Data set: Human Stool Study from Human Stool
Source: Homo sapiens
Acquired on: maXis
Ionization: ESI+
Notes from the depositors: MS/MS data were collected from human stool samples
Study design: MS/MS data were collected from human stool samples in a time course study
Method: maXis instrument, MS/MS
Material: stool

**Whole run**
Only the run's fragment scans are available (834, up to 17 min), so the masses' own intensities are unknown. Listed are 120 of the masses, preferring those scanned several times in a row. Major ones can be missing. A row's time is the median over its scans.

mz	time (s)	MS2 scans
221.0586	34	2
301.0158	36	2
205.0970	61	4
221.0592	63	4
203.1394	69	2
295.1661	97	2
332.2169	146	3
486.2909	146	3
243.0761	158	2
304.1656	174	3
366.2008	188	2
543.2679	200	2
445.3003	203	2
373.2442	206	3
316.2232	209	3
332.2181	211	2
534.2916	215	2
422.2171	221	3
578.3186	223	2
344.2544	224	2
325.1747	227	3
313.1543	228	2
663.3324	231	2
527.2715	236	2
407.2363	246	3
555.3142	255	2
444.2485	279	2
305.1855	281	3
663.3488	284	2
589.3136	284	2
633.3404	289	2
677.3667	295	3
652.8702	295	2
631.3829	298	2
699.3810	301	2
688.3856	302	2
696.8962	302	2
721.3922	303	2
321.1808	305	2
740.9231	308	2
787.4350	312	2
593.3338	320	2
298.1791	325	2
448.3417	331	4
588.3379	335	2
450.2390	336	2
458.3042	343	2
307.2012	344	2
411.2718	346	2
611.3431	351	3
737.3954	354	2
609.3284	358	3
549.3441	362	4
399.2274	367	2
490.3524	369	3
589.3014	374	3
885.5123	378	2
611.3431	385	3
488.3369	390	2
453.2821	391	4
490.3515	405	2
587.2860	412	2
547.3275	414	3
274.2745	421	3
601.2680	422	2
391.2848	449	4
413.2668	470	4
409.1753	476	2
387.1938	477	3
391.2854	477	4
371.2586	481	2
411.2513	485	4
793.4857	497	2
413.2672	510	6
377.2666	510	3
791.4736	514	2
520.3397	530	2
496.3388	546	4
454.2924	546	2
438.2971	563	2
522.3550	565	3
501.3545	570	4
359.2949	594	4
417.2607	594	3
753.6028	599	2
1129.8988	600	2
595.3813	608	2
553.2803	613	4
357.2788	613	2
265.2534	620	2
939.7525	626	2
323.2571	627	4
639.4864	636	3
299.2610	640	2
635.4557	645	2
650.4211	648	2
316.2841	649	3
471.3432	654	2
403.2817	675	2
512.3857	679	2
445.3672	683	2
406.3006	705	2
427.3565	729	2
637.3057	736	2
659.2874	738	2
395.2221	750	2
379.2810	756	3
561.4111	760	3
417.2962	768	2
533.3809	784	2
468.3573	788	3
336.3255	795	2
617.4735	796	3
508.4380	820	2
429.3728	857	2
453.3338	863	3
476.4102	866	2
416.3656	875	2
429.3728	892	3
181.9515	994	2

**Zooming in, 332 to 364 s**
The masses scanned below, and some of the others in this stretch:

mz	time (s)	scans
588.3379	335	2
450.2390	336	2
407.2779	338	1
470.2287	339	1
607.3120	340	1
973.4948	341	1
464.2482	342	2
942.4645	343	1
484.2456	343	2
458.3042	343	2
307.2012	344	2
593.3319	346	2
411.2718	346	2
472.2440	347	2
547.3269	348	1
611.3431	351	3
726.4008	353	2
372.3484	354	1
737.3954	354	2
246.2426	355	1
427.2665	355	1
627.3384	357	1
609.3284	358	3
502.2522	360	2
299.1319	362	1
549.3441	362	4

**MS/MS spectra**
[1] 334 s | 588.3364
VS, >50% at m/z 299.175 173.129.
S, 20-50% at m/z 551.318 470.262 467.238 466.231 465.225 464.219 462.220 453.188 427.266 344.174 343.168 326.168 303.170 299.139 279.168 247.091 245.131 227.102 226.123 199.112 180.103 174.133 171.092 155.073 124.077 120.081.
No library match. No formula scored well. Low-mass fragments fit 171.092 C11H11N2+, 124.077 C7H10NO+, 120.081 C8H10N+.

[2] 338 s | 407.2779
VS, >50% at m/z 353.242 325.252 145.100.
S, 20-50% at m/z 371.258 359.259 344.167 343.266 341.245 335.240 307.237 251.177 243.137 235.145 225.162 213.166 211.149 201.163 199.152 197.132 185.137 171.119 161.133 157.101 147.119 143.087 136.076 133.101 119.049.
Ion formula C24H39O5+; adduct and structure open. A better scan would help confirm this. Much of the strong signal is not assigned to this ion.

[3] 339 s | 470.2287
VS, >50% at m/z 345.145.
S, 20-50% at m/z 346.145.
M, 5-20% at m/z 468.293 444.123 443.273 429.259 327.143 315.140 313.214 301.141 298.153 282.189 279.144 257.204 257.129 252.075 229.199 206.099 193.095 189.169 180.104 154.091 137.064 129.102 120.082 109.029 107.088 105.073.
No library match. No formula scored well. Low-mass fragments fit 120.082 C8H10N+, 109.029 C6H5O2+.

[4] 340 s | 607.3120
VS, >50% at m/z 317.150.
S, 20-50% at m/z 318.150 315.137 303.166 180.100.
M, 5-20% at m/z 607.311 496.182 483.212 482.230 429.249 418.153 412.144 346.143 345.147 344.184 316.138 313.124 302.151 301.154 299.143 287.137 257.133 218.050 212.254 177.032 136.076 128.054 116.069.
Ion C33H43N4O7+, likely [M+H]+ of C33H42N4O7; structure open. (p = 0.80). Likely class: Tetrapyrroles and derivatives. A better scan would help confirm this.
Assigned peaks:
136.076: C8H10NO+
257.133: C20H17+
287.137: C11H19N4O5+
299.143: C22H19O+
301.154: C17H21N2O3+
302.151: C16H20N3O3+
303.166: C12H23N4O5+
313.124: C22H17O2+
317.150: C17H21N2O4+
318.150: C21H20NO2+
344.184: C15H26N3O6+
345.147: C18H21N2O5+
418.153: C24H22N2O5+•
429.249: C23H33N4O4+ (C10H10O3 lost)
483.212: C26H31N2O7+ (C7H12N2 lost)
607.311: C33H43N4O7+ precursor

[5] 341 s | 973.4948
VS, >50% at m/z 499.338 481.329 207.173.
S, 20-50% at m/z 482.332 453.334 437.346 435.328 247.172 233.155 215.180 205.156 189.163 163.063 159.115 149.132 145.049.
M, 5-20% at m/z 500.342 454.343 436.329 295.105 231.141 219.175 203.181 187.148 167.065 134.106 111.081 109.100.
Ion C48H77O20+, likely [M+H]+ of C48H76O20; structure open. (p = 0.93). Likely class: Prenol lipids.
Assigned peaks:
111.081: C7H11O+
145.049: C6H9O4+
149.132: C11H17+
187.148: C14H19+
203.181: C15H23+
215.180: C16H23+
219.175: C15H23O+
233.155: C15H21O2+
295.105: C11H19O9+
435.328: C30H43O2+
437.346: C23H49O7+
454.343: C30H46O3+•
481.329: C31H45O4+
499.338: C38H43+
Chance of each structure for C48H76O20 [M+H]+:
0.15 Esculentoside L, COC(=O)C1(C)CCC2(C(=O)OC3OC(CO)C(O)C(O)C3O)CCC3(C)C(=CCC4C5(C)CCC(OC6OCC(OC7OC(CO)C(O)C(O)C7O)C(O)C6O)C(C)(CO)C5CCC43C)C2C1
0.03 COC(=O)C1(C)CCC2(C(=O)OC3OC(CO)C(O)C(O)C3O)CCC3(C)C(=CCC4C5(C)CCC(OC6OCC(O)C(OC7OC(CO)C(O)C(O)C7O)C6O)C(C)(CO)C5CCC43C)C2C1
0.03 COC(=O)C1(C)CCC2(C(=O)OC3OC(CO)C(O)C(O)C3O)CCC3(C)C(=CCC4C5(C)CCC(OC6OCC(O)C(O)C6OC6OC(CO)C(O)C(O)C6O)C(C)(CO)C5CCC43C)C2C1
0.79 none of these

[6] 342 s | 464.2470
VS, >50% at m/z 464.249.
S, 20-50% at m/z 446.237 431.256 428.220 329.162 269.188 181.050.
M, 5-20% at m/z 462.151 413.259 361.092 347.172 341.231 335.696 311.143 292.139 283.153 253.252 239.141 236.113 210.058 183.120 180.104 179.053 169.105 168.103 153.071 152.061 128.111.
Tentative composition C21H38NO10+. The call may need more than this one scan.

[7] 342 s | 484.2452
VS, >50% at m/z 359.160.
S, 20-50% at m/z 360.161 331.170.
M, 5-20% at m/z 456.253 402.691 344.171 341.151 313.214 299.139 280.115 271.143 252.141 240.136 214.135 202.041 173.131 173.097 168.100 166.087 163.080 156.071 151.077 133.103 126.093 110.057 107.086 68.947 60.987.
Ion formula C26H34N3O6+; adduct and structure open. (p = 0.90). Likely class: Tetrapyrroles and derivatives. A better scan would help confirm this.
Assigned peaks:
107.086: C8H11+
151.077: C9H11O2+
166.087: C9H12NO2+
173.097: C12H13O+
214.135: C13H16N3+
271.143: C16H19N2O2+
299.139: C17H19N2O3+ (C9H15NO3 lost)
313.214: C16H29N2O4+ (C10H5NO2 lost)
331.170: C23H23O2+ (C3H11N3O4 lost)
341.151: C19H21N2O4+ (C7H13NO2 lost)
359.160: C19H23N2O5+ (C7H11NO lost)
456.253: C25H34N3O5+ (CO lost)

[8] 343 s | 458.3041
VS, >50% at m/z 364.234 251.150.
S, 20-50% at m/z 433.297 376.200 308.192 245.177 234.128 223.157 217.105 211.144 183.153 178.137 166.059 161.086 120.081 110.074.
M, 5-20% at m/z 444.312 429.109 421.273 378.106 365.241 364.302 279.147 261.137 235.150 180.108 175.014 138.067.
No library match. No formula scored well. Low-mass fragments fit 120.081 C8H10N+.

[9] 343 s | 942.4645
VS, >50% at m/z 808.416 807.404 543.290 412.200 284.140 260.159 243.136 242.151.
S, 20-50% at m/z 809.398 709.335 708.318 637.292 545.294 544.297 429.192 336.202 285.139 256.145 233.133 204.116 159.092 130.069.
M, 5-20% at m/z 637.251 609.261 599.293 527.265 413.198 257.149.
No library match. No formula scored well. Low-mass fragments fit 159.092 C10H11N2+.

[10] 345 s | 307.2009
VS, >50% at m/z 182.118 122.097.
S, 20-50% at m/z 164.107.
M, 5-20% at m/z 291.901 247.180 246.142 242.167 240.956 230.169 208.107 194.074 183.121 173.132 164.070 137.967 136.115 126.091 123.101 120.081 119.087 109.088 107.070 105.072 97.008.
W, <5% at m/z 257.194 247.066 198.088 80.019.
Tentative composition C17H27N2O3+. (p = 0.51).
Assigned peaks:
107.070: C4H11O3+
119.087: C9H11+ (C8H16N2O3 lost)
120.081: C8H10N+ (C9H17NO3 lost)
122.097: C8H12N+ (C9H15NO3 lost)
126.091: C7H12NO+ (C10H15NO2 lost)
164.070: C9H10NO2+ (C8H17NO lost)
164.107: C10H14NO+ (C7H13NO2 lost)
173.132: C13H17+ (C4H10N2O3 lost)
182.118: C10H16NO2+ (C7H11NO lost)
247.180: C15H23N2O+ (C2H4O2 lost)

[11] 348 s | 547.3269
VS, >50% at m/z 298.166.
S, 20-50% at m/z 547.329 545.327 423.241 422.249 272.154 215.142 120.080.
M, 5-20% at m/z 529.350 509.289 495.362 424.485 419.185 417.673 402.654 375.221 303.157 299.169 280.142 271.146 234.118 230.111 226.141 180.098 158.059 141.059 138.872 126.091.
Tentative composition C32H43N4O4+. A better scan would help confirm this. (p = 0.68).
Assigned peaks:
126.091: C7H12NO+
158.059: C10H8NO+
180.098: C5H14N3O4+
215.142: C13H17N3+•
271.146: C16H19N2O2+
272.154: C16H20N2O2+•
280.142: C14H20N2O4+•
298.166: C13H22N4O4+•
303.157: C16H21N3O3+•
375.221: C23H27N4O+ (C9H16O3 lost)
419.185: C24H25N3O4+•
422.249: C30H32NO+
423.241: C24H31N4O3+ (C8H12O lost)
547.329: C32H43N4O4+ precursor

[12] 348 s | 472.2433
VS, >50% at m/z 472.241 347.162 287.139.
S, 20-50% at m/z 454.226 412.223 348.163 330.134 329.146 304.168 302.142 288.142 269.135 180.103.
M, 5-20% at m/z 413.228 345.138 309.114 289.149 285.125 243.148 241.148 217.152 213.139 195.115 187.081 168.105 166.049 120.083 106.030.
Ion C25H34N3O6+, likely [M+H]+ of C25H33N3O6; structure open. (p = 0.86). Likely class: Tetrapyrroles and derivatives. A better scan would help confirm this.
Assigned peaks:
106.030: C6H4NO+
166.049: C8H8NO3+
180.103: C10H14NO2+
213.139: C14H17N2+
241.148: C16H19NO+•
285.125: C16H17N2O3+ (C9H17NO3 lost)
287.139: C16H19N2O3+ (C9H15NO3 lost)
309.114: C19H17O4+ (C6H17N3O2 lost)
330.134: C18H20NO5+ (C7H14N2O lost)
345.138: C22H19NO3+•
347.162: C18H23N2O5+ (C7H11NO lost)
412.223: C23H30N3O4+ (C2H4O2 lost)
472.241: C25H34N3O6+ precursor

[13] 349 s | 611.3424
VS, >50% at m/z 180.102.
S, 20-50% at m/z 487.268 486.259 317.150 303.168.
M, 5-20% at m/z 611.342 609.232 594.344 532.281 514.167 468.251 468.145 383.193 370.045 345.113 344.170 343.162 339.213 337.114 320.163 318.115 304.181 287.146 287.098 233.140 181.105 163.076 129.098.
Tentative composition C33H47N4O7+. Another ion of the same compound would help confirm this. (p = 0.68).
Assigned peaks:
163.076: C10H11O2+
180.102: C10H14NO2+
287.098: C10H15N4O6+
303.168: C12H23N4O5+
304.181: C20H22N3+
317.150: C17H21N2O4+
337.114: C14H17N4O6+
343.162: C14H23N4O6+
383.193: C17H27N4O6+
486.259: C26H36N3O6+ (C7H11NO lost)
487.268: C28H39O7+ (C5H8N4 lost)
532.281: C31H38N3O5+
594.344: C33H46N4O6+•
611.342: C33H47N4O7+ precursor

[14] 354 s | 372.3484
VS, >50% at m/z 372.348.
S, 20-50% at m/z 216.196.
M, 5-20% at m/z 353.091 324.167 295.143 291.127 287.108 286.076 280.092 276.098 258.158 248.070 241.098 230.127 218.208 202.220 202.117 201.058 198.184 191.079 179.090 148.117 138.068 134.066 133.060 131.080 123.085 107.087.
Tentative composition C22H46NO3+. A better scan would help confirm this.

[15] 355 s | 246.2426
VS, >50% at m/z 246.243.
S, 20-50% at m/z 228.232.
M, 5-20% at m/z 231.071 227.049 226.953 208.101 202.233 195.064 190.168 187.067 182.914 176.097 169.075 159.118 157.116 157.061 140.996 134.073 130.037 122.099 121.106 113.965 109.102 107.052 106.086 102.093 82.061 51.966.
Tentative composition C14H32NO2+. Much of the strong signal is not assigned to this ion.

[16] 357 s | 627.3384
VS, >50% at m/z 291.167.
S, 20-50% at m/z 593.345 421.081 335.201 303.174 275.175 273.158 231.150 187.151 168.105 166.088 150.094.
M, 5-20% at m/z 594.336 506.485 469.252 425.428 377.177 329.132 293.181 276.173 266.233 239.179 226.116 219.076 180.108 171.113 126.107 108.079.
Ion C33H47N4O8+, likely [M+H]+ of C33H46N4O8; structure open. (p = 0.87). Likely class: Tetrapyrroles and derivatives. A better scan would help confirm this.
Assigned peaks:
171.113: C8H15N2O2+
219.076: C11H11N2O3+
231.150: C14H19N2O+
239.179: C18H23+
275.175: C16H23N2O2+
291.167: C11H23N4O5+
293.181: C11H25N4O5+
303.174: C22H23O+
335.201: C23H27O2+
377.177: C24H25O4+
469.252: C30H33N2O3+

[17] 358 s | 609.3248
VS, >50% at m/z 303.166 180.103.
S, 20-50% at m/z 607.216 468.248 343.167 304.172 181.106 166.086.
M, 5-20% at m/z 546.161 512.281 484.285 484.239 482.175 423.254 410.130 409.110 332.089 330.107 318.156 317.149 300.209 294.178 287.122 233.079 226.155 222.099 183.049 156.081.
Tentative composition C33H45N4O7+. A better scan would help confirm this. (p = 0.66).
Assigned peaks:
156.081: C11H10N+
166.086: C9H12NO2+
180.103: C10H14NO2+
222.099: C8H16NO6+
226.155: C11H20N3O2+
233.079: C11H11N3O3+•
300.209: C18H26N3O+
303.166: C12H23N4O5+
317.149: C17H21N2O4+
318.156: C14H24NO7+
330.107: C16H16N3O5+
332.089: C15H14N3O6+
423.254: C27H35O4+ (C6H10N4O3 lost)
468.248: C26H34N3O5+ (C7H11NO2 lost)
484.239: C30H32N2O4+•
Chance of each structure for C33H44N4O7 [M+H]+:
0.19 CCC1=C(C)C(Cc2[nH]c(Cc3[nH]c(CC4NC(=O)C(C)=C4CCO)c(C)c3CCC(=O)O)c(CCC(=O)O)c2C)NC1=O
0.03 CC=C1C(=O)NC(Cc2[nH]c(Cc3[nH]c(=CC4NC(=O)C(C)C4CC)c(=CO)c3CCC(=O)O)c(CCC(=O)O)c2C)C1C
0.03 CCC1C(=O)NC(Cc2[nH]c(Cc3[nH]c(C=C4NC(=O)C(C)C4CC)c(C)c3CCC(=O)O)c(CCC(=O)O)c2C)C1=CO
0.75 none of these

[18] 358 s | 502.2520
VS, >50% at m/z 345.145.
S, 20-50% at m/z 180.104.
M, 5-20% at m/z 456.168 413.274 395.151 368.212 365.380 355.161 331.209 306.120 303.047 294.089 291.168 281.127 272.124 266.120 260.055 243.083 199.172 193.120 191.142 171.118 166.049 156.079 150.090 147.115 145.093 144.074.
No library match. No formula scored well. Low-mass fragments fit 171.118 C13H15+.

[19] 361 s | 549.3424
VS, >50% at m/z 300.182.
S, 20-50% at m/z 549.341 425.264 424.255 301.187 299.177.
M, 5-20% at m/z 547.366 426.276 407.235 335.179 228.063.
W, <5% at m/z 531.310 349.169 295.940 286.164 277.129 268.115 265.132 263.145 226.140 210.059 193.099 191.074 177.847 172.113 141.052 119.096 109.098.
Ion C32H45N4O4+, likely [M+H]+ of C32H44N4O4; structure open. A better scan would help confirm this. (p = 0.78).
Assigned peaks:
172.113: C12H14N+
193.099: C10H13N2O2+
263.145: C19H19O+
277.129: C13H17N4O3+
299.177: C18H23N2O2+
426.276: C25H36N3O3+ (C7H9NO lost)
549.341: C32H45N4O4+ precursor

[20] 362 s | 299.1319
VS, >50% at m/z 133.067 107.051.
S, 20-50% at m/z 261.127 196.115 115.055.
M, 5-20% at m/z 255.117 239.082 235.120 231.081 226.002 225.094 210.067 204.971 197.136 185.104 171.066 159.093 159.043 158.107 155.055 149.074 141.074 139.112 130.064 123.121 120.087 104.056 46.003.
Tentative composition C15H23O4S+. A better scan would help confirm this. Much of the strong signal is not assigned to this ion.

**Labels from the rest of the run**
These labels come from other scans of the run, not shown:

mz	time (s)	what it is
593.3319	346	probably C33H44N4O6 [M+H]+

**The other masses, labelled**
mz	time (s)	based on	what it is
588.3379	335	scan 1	unknown
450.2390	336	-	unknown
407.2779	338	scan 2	probably C24H39O5+ (the spectrum may be mixed)
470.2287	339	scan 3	unknown
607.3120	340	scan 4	probably C33H42N4O7 [M+H]+
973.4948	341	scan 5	probably C48H76O20 [M+H]+
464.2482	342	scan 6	tentatively C21H38NO10+
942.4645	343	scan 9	unknown
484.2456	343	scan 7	probably C26H34N3O6+
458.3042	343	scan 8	unknown
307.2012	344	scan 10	tentatively C17H27N2O3+
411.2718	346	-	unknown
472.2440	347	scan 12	probably C25H33N3O6 [M+H]+
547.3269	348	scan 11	tentatively C32H43N4O4+
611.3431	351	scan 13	tentatively C33H47N4O7+
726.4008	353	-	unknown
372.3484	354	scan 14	tentatively C22H46NO3+
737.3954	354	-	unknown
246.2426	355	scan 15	tentatively C14H32NO2+ (the spectrum may be mixed)
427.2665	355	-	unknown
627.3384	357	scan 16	probably C33H46N4O8 [M+H]+
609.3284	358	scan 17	tentatively C33H45N4O7+
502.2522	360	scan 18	unknown
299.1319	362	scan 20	tentatively C15H23O4S+ (the spectrum may be mixed)
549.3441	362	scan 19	probably C32H44N4O4 [M+H]+